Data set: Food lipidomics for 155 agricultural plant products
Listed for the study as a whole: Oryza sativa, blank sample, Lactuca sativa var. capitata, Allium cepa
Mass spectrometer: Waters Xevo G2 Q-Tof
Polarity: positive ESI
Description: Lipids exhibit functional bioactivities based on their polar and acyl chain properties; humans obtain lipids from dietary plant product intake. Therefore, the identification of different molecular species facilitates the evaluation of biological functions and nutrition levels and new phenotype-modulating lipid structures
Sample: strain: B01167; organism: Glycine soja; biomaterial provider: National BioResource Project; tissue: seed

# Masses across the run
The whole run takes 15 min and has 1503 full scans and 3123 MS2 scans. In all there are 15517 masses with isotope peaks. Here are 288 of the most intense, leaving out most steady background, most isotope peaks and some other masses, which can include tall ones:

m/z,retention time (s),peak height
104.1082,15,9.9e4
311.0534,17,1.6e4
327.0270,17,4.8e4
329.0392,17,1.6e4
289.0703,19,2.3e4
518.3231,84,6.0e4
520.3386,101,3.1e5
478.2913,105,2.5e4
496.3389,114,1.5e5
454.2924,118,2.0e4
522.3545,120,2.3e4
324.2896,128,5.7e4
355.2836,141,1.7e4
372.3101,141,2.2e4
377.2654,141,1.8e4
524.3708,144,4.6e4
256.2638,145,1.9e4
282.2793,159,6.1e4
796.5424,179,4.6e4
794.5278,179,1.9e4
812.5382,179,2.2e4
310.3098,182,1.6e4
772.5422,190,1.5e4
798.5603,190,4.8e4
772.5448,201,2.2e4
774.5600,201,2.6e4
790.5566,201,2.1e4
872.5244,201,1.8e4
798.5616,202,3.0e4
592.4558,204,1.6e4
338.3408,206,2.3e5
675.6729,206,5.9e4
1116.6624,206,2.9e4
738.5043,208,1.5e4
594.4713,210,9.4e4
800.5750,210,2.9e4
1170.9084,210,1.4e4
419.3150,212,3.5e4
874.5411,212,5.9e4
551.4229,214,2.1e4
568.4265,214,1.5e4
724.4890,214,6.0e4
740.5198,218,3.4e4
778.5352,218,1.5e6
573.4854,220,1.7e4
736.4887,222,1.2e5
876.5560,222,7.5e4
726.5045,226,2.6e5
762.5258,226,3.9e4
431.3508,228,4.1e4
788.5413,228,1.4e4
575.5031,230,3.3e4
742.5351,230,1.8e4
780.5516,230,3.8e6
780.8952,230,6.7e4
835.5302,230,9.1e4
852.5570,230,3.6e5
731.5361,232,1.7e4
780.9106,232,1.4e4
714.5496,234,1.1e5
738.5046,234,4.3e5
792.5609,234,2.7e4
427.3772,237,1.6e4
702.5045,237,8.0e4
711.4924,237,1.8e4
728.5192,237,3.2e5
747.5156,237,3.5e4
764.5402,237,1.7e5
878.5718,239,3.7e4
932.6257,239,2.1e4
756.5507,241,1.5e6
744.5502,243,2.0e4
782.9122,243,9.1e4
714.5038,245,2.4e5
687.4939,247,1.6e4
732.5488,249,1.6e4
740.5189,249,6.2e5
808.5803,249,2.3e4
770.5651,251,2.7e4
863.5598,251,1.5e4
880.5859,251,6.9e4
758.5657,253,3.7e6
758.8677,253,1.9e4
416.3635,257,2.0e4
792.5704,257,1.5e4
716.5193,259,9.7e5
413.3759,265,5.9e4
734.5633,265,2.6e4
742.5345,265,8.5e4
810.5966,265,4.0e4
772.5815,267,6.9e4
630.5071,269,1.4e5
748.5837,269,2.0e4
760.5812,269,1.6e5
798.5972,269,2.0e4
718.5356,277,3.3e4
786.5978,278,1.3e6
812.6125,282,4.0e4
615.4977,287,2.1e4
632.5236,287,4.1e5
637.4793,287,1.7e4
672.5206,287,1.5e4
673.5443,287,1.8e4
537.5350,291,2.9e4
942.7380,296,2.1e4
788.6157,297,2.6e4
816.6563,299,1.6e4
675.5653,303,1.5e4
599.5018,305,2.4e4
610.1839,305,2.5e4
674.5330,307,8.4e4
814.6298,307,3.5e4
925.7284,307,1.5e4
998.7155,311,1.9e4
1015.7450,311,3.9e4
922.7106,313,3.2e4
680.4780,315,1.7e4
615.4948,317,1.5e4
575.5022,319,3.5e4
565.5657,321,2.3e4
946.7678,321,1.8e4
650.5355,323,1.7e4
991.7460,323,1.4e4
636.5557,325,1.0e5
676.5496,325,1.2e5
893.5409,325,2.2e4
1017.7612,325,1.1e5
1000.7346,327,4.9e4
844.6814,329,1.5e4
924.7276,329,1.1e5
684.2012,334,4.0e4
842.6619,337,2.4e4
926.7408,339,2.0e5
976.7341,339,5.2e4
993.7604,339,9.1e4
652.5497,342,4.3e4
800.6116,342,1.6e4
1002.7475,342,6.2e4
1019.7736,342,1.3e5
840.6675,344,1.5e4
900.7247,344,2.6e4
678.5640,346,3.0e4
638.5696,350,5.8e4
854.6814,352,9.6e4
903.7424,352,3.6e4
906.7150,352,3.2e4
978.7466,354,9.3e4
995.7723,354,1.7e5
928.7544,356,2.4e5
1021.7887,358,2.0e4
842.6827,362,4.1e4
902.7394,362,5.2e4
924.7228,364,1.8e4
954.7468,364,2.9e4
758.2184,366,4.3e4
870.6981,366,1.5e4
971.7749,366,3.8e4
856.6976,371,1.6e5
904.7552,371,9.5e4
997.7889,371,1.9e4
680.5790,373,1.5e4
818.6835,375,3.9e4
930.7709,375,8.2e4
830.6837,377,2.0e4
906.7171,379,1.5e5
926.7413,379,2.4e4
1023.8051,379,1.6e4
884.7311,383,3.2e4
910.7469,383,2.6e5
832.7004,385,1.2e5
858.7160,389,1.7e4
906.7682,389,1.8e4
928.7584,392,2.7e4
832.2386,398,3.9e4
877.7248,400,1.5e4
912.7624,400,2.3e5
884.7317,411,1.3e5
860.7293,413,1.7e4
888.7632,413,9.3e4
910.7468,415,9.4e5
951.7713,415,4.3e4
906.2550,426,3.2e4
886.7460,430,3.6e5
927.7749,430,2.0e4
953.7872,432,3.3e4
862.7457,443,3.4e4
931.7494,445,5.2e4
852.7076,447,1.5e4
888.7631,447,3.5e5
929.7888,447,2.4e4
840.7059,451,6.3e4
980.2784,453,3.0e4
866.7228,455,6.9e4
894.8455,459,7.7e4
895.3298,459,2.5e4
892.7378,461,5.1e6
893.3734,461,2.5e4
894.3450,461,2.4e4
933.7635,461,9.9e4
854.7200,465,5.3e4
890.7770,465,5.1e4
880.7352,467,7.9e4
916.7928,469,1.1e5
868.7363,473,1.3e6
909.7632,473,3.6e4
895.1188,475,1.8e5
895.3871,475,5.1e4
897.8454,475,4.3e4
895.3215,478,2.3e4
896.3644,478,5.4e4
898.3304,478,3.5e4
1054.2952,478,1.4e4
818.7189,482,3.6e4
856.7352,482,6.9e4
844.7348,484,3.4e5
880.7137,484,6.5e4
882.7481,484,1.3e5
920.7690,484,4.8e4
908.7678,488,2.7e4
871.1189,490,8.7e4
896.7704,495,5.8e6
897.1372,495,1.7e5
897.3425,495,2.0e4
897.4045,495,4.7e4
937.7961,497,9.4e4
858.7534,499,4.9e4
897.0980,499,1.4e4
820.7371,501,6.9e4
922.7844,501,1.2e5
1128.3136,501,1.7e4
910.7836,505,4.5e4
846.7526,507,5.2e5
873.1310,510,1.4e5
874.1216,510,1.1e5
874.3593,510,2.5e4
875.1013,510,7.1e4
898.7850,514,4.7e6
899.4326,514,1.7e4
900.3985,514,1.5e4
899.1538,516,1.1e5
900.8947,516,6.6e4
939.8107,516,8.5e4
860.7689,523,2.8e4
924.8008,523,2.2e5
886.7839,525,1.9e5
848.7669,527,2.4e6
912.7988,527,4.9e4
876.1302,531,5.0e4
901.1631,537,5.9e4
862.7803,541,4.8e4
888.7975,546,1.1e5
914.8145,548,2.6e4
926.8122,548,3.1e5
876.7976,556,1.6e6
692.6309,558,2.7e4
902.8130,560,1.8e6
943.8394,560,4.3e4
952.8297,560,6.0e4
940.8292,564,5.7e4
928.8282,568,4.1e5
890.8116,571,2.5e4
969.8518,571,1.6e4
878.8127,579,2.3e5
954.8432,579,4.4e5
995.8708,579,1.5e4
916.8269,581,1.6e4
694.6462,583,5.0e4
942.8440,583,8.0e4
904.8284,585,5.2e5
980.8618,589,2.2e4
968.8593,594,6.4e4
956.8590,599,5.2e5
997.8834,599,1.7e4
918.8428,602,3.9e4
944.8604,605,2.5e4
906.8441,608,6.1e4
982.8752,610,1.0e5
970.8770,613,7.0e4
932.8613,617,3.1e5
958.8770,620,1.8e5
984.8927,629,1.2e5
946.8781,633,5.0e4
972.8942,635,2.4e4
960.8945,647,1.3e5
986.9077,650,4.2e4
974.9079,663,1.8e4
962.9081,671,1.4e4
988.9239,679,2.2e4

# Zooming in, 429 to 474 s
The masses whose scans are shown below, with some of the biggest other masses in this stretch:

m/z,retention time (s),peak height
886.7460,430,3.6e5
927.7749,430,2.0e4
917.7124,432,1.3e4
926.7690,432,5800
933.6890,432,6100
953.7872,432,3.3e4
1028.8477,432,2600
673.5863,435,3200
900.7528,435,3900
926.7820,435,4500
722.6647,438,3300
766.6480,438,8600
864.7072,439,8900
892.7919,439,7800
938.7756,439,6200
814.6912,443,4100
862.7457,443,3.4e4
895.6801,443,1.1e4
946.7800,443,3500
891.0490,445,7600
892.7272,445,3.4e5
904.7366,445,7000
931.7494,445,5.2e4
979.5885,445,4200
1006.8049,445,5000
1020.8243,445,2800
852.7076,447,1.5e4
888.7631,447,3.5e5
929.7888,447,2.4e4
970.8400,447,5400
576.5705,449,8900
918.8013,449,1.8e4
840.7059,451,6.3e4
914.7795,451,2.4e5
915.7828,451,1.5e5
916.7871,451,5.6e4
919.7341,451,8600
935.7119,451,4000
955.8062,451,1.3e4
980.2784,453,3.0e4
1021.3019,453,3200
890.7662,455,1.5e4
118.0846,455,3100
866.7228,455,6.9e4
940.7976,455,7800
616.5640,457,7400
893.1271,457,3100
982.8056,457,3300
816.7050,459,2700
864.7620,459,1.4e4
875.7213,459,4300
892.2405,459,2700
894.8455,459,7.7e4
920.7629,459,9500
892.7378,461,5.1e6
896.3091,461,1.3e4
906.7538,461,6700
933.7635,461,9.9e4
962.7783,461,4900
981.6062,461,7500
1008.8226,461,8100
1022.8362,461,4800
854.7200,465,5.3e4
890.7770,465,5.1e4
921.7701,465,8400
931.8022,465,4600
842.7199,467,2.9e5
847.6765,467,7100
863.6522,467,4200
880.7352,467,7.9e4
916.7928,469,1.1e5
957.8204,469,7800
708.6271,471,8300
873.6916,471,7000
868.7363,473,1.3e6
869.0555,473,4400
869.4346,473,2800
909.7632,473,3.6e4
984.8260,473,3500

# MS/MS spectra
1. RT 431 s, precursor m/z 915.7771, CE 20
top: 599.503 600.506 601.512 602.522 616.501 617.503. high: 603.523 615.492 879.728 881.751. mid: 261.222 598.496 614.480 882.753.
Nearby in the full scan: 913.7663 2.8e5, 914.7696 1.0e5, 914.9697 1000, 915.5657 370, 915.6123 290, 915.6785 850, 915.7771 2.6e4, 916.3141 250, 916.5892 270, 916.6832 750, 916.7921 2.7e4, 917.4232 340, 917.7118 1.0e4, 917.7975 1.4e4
Ion formula probably C57H104NO7+. The selected precursor is its M+1 isotope peak.

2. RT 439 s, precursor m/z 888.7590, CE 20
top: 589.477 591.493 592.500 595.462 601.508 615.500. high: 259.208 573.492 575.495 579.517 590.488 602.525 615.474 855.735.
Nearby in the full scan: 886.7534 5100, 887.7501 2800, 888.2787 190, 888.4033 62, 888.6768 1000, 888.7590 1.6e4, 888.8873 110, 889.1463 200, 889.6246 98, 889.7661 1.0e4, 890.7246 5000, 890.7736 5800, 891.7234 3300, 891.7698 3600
Ion formula probably C55H102NO7+. A better scan would help confirm this.
Peak assignments:
- m/z 259.208 C18H27O+
- m/z 573.492 C37H65O4+
- m/z 592.500 C36H66NO5+
- m/z 595.462 C35H63O7+
- m/z 601.508 C35H69O7+
- m/z 615.500 C39H67O5+

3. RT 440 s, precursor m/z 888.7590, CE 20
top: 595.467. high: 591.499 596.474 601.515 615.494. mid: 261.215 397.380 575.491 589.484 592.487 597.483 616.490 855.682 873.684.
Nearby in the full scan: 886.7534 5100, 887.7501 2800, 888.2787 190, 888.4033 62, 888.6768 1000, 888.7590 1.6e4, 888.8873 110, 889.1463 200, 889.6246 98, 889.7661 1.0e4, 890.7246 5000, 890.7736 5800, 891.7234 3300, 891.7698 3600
Ion formula probably C55H102NO7+. A better scan would help confirm this. Much of the strong signal is not assigned to this ion.

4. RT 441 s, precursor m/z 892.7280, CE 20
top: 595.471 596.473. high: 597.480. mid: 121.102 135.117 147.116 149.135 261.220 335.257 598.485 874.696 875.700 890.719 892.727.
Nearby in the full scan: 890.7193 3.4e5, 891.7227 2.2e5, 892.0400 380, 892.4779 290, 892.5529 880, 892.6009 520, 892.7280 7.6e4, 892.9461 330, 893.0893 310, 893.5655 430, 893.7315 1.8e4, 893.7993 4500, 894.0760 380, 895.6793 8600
Small ions: 121.102 C9H13+.

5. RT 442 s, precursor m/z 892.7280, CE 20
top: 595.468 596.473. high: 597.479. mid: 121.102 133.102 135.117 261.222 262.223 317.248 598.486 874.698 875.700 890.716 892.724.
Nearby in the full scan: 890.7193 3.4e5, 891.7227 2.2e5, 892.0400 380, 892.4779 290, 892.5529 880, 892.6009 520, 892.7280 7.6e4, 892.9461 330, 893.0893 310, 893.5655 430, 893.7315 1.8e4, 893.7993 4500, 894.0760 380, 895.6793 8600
Small ions: 133.102 C10H13+, 121.102 C9H13+.

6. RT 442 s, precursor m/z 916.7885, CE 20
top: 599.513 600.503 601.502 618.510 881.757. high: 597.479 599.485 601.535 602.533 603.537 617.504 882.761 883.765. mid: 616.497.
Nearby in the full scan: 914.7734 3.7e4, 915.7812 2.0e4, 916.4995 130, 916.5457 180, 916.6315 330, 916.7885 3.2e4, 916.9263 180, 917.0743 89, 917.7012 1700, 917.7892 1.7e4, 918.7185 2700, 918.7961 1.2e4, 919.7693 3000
Ion formula probably C57H106NO7+.
Peak assignments:
- m/z 597.479 C35H65O7+
- m/z 600.503 C38H66NO4+
- m/z 601.502 C35H69O7+
- m/z 602.533 C35H72NO6+
- m/z 603.537 C39H71O4+
- m/z 616.497 C38H66NO5+
- m/z 618.510 C38H68NO5+
- m/z 881.757 C57H101O6+ loss of H2O + NH3
- m/z 882.761 C56H100NO6+

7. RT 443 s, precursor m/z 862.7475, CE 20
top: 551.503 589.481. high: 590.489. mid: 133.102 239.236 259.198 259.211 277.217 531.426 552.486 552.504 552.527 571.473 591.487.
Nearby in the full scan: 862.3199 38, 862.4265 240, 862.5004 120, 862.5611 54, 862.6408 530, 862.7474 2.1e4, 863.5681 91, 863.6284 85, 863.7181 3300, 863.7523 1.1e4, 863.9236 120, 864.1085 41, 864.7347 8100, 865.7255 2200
Ion formula probably C53H100NO7+.
Peak assignments:
- m/z 133.102 C10H13+
- m/z 239.236 C16H31O+
- m/z 277.217 C18H29O2+
- m/z 531.426 C30H59O7+
- m/z 551.503 C35H67O4+
- m/z 589.481 C37H65O5+

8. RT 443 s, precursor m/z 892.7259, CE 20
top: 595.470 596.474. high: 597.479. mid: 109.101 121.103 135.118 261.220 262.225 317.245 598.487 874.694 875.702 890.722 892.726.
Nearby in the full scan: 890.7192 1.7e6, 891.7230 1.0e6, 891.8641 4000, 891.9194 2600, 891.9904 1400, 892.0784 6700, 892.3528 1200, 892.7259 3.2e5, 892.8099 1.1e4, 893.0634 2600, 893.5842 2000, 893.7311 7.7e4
Small ions: 135.118 C10H15+, 121.103 C9H13+.

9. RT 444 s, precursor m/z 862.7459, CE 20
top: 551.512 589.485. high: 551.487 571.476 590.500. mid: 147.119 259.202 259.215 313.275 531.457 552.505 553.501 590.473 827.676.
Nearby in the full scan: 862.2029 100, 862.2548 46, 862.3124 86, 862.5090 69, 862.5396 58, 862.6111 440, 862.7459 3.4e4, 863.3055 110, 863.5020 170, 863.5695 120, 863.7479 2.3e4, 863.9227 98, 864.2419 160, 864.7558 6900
Ion formula probably C53H100NO7+.

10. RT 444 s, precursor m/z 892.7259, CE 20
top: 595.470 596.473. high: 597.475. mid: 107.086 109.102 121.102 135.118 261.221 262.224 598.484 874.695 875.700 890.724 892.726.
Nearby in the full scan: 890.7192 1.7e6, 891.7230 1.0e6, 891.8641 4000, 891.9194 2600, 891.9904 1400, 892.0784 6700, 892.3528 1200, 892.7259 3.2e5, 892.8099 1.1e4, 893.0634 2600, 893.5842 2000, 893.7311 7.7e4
Small ions: 135.118 C10H15+, 121.102 C9H13+, 109.102 C8H13+.

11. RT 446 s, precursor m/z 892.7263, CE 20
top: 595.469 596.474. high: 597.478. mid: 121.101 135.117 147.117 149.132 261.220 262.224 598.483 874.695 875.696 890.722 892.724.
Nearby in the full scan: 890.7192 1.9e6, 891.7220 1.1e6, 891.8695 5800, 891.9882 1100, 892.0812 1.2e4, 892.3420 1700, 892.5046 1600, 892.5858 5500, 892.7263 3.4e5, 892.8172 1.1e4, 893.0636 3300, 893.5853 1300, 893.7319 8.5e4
Small ions: 135.117 C10H15+.

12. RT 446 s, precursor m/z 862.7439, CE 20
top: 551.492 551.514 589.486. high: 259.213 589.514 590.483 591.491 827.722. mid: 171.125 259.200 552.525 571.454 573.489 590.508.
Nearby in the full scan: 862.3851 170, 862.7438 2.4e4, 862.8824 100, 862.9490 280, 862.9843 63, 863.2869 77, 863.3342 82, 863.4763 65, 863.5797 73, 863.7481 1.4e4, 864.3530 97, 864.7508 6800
Ion formula probably C53H100NO7+.
Peak assignments:
- m/z 573.489 C37H65O4+
- m/z 589.486 C37H65O5+
- m/z 590.483 C36H64NO5+
- m/z 827.722 C53H95O6+ loss of H2O + NH3

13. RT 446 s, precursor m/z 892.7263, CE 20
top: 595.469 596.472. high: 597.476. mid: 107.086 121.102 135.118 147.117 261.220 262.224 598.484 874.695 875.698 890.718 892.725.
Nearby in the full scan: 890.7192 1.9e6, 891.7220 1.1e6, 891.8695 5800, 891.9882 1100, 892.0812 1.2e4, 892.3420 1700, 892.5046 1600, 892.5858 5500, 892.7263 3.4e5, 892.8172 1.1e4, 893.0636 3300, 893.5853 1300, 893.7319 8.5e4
Small ions: 147.117 C11H15+, 135.118 C10H15+, 121.102 C9H13+, 107.086 C8H11+.

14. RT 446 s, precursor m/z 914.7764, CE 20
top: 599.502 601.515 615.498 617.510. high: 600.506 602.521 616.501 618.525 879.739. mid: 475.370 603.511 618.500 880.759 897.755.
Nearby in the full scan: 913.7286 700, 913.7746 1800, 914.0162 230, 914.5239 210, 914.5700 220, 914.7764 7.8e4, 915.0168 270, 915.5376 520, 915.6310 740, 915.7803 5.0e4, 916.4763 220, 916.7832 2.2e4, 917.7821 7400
Composition C57H104NO7+; not identified further.
Peak assignments:
- m/z 599.502 C39H67O4+
- m/z 600.506 C38H66NO4+
- m/z 602.521 C38H68NO4+
- m/z 615.498 C39H67O5+
- m/z 897.755 C57H101O7+ loss of NH3

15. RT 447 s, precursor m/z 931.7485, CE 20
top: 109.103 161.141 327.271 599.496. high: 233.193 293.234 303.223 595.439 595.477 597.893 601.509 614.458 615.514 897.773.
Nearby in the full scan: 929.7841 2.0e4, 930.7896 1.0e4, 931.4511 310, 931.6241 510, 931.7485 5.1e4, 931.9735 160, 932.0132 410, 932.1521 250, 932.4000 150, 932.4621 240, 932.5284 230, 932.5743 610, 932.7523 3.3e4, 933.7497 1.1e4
Neutral losses: H2S to 897.773. Small ions: 161.141 C6H17N4O+, 109.103 C8H13+.

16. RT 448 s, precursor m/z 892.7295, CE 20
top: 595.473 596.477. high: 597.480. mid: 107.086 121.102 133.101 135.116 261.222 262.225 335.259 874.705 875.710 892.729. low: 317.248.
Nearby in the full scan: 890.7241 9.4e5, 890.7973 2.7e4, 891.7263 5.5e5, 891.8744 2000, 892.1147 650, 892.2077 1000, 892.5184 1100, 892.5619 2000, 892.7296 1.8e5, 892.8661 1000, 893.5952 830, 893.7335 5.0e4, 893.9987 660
Likely formula C57H94O6 ([M+NH4]+, ion C57H98NO6+). A better scan would help confirm this.
Peak assignments:
- m/z 107.086 C8H11+
- m/z 121.102 C9H13+
- m/z 133.101 C10H13+
- m/z 135.116 C10H15+
- m/z 261.222 C18H29O+
- m/z 317.248 C21H33O2+
- m/z 335.259 C21H35O3+
- m/z 595.473 C39H63O4+

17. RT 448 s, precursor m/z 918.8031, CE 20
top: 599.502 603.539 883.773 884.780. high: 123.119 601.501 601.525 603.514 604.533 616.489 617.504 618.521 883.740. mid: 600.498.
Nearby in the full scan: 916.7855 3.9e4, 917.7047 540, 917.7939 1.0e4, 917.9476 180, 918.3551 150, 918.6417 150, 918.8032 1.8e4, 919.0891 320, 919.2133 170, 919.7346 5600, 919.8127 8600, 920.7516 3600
Ion formula probably C57H108NO7+. A better scan would help confirm this.
Peak assignments:
- m/z 601.525 C39H69O4+
- m/z 603.539 C39H71O4+
- m/z 604.533 C38H70NO4+
- m/z 883.773 C57H103O6+ loss of H2O + NH3
- m/z 884.780 C56H102NO6+

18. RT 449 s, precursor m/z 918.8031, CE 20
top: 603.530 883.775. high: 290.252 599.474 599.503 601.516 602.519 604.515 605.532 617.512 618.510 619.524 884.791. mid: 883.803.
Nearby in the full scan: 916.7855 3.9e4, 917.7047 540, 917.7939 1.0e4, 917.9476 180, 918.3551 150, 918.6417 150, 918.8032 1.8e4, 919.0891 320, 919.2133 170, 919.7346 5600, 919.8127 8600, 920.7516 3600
Ion formula probably C57H108NO7+. A better scan would help confirm this.
Peak assignments:
- m/z 290.252 C19H32NO+
- m/z 602.519 C38H68NO4+
- m/z 604.515 C34H70NO7+
- m/z 617.512 C39H69O5+
- m/z 618.510 C38H68NO5+
- m/z 883.775 C57H103O6+ loss of H2O + NH3

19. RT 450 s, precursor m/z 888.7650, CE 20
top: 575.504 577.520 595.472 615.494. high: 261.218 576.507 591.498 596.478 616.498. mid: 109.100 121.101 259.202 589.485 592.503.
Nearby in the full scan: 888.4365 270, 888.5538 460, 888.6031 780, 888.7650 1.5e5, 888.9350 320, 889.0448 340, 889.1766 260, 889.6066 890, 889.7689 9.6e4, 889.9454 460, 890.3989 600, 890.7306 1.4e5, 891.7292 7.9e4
Ion formula probably C55H102NO7+. A better scan would help confirm this.

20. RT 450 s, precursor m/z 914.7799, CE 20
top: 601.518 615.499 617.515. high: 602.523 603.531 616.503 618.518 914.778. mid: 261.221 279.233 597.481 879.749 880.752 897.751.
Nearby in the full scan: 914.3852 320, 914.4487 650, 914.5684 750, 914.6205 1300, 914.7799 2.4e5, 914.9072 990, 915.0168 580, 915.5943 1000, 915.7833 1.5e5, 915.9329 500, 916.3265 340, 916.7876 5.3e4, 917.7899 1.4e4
Ion formula probably C57H104NO7+.
Peak assignments:
- m/z 261.221 C18H29O+
- m/z 279.233 C18H31O2+
- m/z 601.518 C39H69O4+
- m/z 615.499 C39H67O5+
- m/z 617.515 C39H69O5+
- m/z 879.749 C57H99O6+ loss of H2O + NH3
- m/z 897.751 C57H101O7+ loss of NH3
- m/z 914.778 C57H104NO7+ precursor

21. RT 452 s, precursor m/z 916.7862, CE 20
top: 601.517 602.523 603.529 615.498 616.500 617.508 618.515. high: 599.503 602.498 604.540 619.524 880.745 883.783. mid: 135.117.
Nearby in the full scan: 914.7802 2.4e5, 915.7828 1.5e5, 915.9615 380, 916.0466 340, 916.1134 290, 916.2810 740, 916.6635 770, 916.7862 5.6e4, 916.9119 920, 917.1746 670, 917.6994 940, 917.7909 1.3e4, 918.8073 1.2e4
Ion formula probably C57H106NO7+. A better scan would help confirm this.
Peak assignments:
- m/z 135.117 C10H15+
- m/z 599.503 C39H67O4+
- m/z 601.517 C39H69O4+
- m/z 602.498 C34H68NO7+
- m/z 615.498 C39H67O5+
- m/z 616.500 C38H66NO5+
- m/z 618.515 C38H68NO5+

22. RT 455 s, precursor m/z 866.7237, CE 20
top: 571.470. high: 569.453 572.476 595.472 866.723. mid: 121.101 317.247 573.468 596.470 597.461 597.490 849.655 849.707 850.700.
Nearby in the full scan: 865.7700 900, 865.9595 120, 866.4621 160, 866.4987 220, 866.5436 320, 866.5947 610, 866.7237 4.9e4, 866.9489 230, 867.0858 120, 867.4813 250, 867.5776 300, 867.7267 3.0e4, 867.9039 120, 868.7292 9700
[M+NH4]+ of TG 52:7, C55H92O6 (rule-based lipid annotation).
Peak assignments:
- m/z 121.101 C9H13+
- m/z 317.247 C21H33O2+
- m/z 571.470 C37H63O4+
- m/z 595.472 C39H63O4+
- m/z 596.470 C38H62NO4+
- m/z 597.490 C39H65O4+
- m/z 849.707 C55H93O6+ loss of NH3
- m/z 850.700 C54H92NO6+ loss of CH4
- m/z 866.723 C55H96NO6+ precursor

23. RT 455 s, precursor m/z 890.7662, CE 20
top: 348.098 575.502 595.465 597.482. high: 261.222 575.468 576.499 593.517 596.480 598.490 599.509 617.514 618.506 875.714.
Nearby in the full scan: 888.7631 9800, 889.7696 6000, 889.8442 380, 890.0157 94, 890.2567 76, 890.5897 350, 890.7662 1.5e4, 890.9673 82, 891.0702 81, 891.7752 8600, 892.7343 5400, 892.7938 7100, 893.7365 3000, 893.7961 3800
Composition C55H102NO7+; not identified further. The selected precursor is its M+2 isotope peak.

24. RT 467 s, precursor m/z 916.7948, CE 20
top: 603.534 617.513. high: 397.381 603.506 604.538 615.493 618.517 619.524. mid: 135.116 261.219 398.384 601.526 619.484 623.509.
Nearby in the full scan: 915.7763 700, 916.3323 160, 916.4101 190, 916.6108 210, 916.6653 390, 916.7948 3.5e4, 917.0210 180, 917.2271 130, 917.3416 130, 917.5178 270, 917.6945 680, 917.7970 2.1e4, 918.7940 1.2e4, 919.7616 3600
Composition C57H106NO7+; not identified further. Class: Glycerolipids.
Peak assignments:
- m/z 135.116 C10H15+
- m/z 397.381 C29H49+
- m/z 601.526 C39H69O4+
- m/z 603.506 C38H67O5+
- m/z 603.534 C39H71O4+
- m/z 604.538 C38H70NO4+
- m/z 617.513 C39H69O5+

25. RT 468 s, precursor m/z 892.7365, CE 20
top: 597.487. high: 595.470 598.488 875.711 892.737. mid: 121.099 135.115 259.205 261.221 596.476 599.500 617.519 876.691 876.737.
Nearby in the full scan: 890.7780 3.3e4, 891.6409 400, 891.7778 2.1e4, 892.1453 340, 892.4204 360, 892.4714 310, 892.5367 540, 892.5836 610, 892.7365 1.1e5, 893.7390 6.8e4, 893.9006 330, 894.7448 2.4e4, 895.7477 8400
Composition C57H98NO6+; not identified further. Class: Glycerolipids.
Peak assignments:
- m/z 259.205 C18H27O+
- m/z 261.221 C18H29O+
- m/z 595.470 C39H63O4+
- m/z 597.487 C39H65O4+
- m/z 617.519 C39H69O5+
- m/z 875.711 C57H95O6+ loss of NH3
- m/z 892.737 C57H98NO6+ precursor

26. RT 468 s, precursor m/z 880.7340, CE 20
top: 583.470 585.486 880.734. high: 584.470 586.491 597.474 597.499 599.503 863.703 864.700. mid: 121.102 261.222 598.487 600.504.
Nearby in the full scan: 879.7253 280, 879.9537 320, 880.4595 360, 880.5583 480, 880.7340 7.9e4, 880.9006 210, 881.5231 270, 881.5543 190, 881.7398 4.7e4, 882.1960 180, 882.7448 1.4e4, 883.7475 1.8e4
Level 4: C56H98NO6+.
Peak assignments:
- m/z 121.102 C9H13+
- m/z 261.222 C18H29O+
- m/z 583.470 C38H63O4+
- m/z 584.470 C37H62NO4+
- m/z 585.486 C38H65O4+
- m/z 598.487 C38H64NO4+
- m/z 599.503 C39H67O4+
- m/z 880.734 C56H98NO6+ precursor

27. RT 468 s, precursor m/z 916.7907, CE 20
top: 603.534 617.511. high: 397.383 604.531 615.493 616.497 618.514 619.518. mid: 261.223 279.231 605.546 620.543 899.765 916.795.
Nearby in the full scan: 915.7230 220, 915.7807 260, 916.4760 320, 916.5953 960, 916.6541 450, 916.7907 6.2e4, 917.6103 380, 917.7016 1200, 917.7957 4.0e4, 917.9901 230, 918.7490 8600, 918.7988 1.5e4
Composition C57H106NO7+; not identified further.
Peak assignments:
- m/z 261.223 C18H29O+
- m/z 279.231 C18H31O2+
- m/z 397.383 C29H49+
- m/z 603.534 C39H71O4+
- m/z 604.531 C38H70NO4+
- m/z 616.497 C38H66NO5+
- m/z 916.795 C57H106NO7+ precursor

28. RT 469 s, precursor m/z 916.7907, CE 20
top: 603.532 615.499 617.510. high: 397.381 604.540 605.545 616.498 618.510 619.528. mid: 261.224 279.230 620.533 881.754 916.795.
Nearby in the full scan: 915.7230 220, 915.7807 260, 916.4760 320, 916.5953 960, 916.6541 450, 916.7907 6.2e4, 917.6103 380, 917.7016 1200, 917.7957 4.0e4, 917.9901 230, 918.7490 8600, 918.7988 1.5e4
Composition C57H106NO7+; not identified further.
Peak assignments:
- m/z 261.224 C18H29O+
- m/z 603.532 C39H71O4+
- m/z 615.499 C39H67O5+
- m/z 616.498 C38H66NO5+
- m/z 619.528 C39H71O5+
- m/z 916.795 C57H106NO7+ precursor

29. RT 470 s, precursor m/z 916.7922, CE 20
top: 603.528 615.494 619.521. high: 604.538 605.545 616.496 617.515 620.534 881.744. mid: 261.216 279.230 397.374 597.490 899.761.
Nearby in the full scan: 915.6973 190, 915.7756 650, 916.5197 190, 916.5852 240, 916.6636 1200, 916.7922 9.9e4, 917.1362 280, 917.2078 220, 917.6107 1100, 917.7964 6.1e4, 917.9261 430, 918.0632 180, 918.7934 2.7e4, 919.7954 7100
Composition C57H106NO7+; not identified further.
Peak assignments:
- m/z 604.538 C38H70NO4+
- m/z 617.515 C39H69O5+

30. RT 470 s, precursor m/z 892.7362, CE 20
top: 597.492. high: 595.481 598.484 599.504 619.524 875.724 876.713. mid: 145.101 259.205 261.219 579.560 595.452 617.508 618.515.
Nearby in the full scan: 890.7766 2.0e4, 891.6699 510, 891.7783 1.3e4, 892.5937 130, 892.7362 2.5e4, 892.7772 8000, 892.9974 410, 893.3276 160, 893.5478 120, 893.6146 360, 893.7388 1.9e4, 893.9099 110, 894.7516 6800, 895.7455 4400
Composition C57H98NO6+; not identified further. Class: Glycerolipids.
Peak assignments:
- m/z 145.101 C11H13+
- m/z 259.205 C18H27O+
- m/z 597.492 C39H65O4+
- m/z 598.484 C38H64NO4+
- m/z 599.504 C39H67O4+
- m/z 618.515 C38H68NO5+
- m/z 876.713 C56H94NO6+ loss of CH4

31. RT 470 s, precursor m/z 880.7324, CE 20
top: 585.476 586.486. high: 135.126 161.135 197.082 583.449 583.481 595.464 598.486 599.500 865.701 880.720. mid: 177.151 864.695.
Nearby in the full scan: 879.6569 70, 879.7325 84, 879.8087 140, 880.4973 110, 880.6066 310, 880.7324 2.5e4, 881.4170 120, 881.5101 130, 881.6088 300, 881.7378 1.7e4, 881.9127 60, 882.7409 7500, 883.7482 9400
Ion formula probably C56H98NO6+.
Peak assignments:
- m/z 197.082 C10H13O4+
- m/z 586.486 C37H64NO4+
- m/z 598.486 C38H64NO4+

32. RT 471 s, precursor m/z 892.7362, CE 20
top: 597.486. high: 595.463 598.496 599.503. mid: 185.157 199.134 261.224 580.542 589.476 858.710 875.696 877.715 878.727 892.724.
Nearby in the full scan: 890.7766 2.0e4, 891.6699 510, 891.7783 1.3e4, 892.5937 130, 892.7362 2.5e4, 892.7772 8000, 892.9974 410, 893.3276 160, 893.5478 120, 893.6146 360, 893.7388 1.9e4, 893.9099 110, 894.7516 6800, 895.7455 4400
Composition C57H98NO6+; not identified further.
Peak assignments:
- m/z 199.134 C11H19O3+
- m/z 261.224 C18H29O+
- m/z 597.486 C39H65O4+
- m/z 599.503 C39H67O4+
- m/z 878.727 C56H96NO6+ loss of CH2

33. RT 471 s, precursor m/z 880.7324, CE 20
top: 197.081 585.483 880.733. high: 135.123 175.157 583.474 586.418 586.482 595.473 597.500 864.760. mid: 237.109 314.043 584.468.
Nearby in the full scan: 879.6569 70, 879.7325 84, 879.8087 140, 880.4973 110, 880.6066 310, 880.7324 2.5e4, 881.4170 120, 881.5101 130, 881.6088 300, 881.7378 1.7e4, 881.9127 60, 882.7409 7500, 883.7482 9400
The ion is best explained as C56H98NO6+.
Peak assignments:
- m/z 197.081 C10H13O4+
- m/z 583.474 C38H63O4+
- m/z 584.468 C37H62NO4+
- m/z 586.482 C37H64NO4+
- m/z 595.473 C39H63O4+
- m/z 880.733 C56H98NO6+ precursor

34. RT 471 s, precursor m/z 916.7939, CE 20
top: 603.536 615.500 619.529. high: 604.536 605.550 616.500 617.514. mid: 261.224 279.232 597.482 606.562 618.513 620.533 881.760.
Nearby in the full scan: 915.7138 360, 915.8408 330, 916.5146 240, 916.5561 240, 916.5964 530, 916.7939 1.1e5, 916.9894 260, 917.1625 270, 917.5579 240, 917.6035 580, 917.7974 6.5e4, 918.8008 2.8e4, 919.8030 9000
Composition C57H106NO7+; not identified further. Class: Glycerolipids.
Peak assignments:
- m/z 261.224 C18H29O+
- m/z 279.232 C18H31O2+
- m/z 603.536 C39H71O4+
- m/z 604.536 C38H70NO4+
- m/z 605.550 C39H73O4+
- m/z 615.500 C39H67O5+
- m/z 616.500 C38H66NO5+
- m/z 617.514 C39H69O5+
- m/z 618.513 C38H68NO5+
- m/z 619.529 C39H71O5+
- m/z 881.760 C57H101O6+ loss of H2O + NH3

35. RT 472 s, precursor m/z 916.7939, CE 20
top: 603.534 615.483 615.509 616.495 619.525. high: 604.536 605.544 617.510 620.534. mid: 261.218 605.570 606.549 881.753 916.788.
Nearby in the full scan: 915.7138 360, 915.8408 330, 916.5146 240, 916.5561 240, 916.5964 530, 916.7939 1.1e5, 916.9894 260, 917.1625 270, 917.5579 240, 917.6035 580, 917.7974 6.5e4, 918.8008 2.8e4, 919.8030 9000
Composition C57H106NO7+; not identified further. Class: Glycerolipids.
Peak assignments:
- m/z 603.534 C39H71O4+
- m/z 616.495 C38H66NO5+

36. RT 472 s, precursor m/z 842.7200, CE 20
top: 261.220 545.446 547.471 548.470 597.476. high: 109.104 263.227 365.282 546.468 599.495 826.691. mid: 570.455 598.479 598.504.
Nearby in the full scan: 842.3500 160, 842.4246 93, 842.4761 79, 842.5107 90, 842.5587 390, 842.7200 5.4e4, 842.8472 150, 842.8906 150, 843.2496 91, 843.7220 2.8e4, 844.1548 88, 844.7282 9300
Composition C53H96NO6+; not identified further. Class: Glycerolipids.
Peak assignments:
- m/z 547.471 C35H63O4+
- m/z 548.470 C34H62NO4+
- m/z 570.455 C36H60NO4+
- m/z 598.504 C35H68NO6+
- m/z 826.691 C52H92NO6+ loss of CH4

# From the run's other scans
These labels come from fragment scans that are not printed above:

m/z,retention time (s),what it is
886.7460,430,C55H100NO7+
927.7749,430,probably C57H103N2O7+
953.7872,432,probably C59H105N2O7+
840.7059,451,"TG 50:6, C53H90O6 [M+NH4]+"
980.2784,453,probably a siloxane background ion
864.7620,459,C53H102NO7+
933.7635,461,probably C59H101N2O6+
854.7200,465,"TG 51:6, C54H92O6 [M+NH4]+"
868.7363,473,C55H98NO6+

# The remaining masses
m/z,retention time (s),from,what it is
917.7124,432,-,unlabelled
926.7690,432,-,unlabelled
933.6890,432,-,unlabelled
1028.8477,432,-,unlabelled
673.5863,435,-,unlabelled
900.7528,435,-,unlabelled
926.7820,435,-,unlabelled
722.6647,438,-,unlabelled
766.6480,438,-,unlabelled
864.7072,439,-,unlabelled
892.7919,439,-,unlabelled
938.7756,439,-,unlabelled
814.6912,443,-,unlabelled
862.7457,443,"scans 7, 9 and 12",tentatively C53H100NO7+
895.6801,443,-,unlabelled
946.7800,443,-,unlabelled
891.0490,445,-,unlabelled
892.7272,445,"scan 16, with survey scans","probably an isotope peak of 890.7205, and not the ion that its scan alone suggests"
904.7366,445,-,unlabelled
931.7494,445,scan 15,unlabelled
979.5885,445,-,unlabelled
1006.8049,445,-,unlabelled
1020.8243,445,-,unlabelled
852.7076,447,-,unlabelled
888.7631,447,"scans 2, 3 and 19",tentatively C55H102NO7+
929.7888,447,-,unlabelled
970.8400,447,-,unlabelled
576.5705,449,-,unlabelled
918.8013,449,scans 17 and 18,tentatively C57H108NO7+
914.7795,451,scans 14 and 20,"C57H104NO7+, which with 919.7341 and 935.7119 fits [M+NH4]+ of C57H100O7"
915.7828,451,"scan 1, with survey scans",probably an isotope peak of 914.7795
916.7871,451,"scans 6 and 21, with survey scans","probably an isotope peak of 914.7795, and not the ion that its scan alone suggests"
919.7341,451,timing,probably [M+Na]+ of the molecule that gives 914.7795 (C57H100O7)
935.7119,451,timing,probably [M+K]+ of the molecule that gives 914.7795 (C57H100O7)
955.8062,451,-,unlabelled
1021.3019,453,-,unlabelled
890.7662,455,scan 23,perhaps an isotope peak of C55H102NO7+
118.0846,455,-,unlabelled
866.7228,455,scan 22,"TG 52:7, C55H92O6 [M+NH4]+"
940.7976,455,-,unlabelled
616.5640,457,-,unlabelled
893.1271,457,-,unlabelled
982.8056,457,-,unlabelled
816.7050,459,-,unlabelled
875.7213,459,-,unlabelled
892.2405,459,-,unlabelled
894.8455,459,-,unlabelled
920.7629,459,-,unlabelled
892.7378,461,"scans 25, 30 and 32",C57H98NO6+
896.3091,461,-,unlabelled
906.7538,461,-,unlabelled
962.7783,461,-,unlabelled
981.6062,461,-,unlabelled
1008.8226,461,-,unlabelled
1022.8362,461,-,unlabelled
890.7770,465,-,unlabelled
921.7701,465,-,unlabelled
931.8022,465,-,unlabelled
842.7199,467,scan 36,"C53H96NO6+, which with 847.6765 and 863.6522 fits [M+NH4]+ of C53H92O6"
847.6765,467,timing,probably [M+Na]+ of the molecule that gives 842.7199 (C53H92O6)
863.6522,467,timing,probably [M+K]+ of the molecule that gives 842.7199 (C53H92O6)
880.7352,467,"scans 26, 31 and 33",C56H98NO6+
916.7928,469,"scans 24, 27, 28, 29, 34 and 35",C57H106NO7+
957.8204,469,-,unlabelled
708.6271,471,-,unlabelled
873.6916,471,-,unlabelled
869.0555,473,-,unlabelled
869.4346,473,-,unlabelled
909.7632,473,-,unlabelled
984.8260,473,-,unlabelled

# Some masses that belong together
- At 451 s, 3 masses probably come from one molecule, C57H100O7: 914.7795 [M+NH4]+, 919.7341 [M+Na]+ and 935.7119 [M+K]+.
- At 467 s, 3 masses probably come from one molecule, C53H92O6: 842.7199 [M+NH4]+, 847.6765 [M+Na]+ and 863.6522 [M+K]+.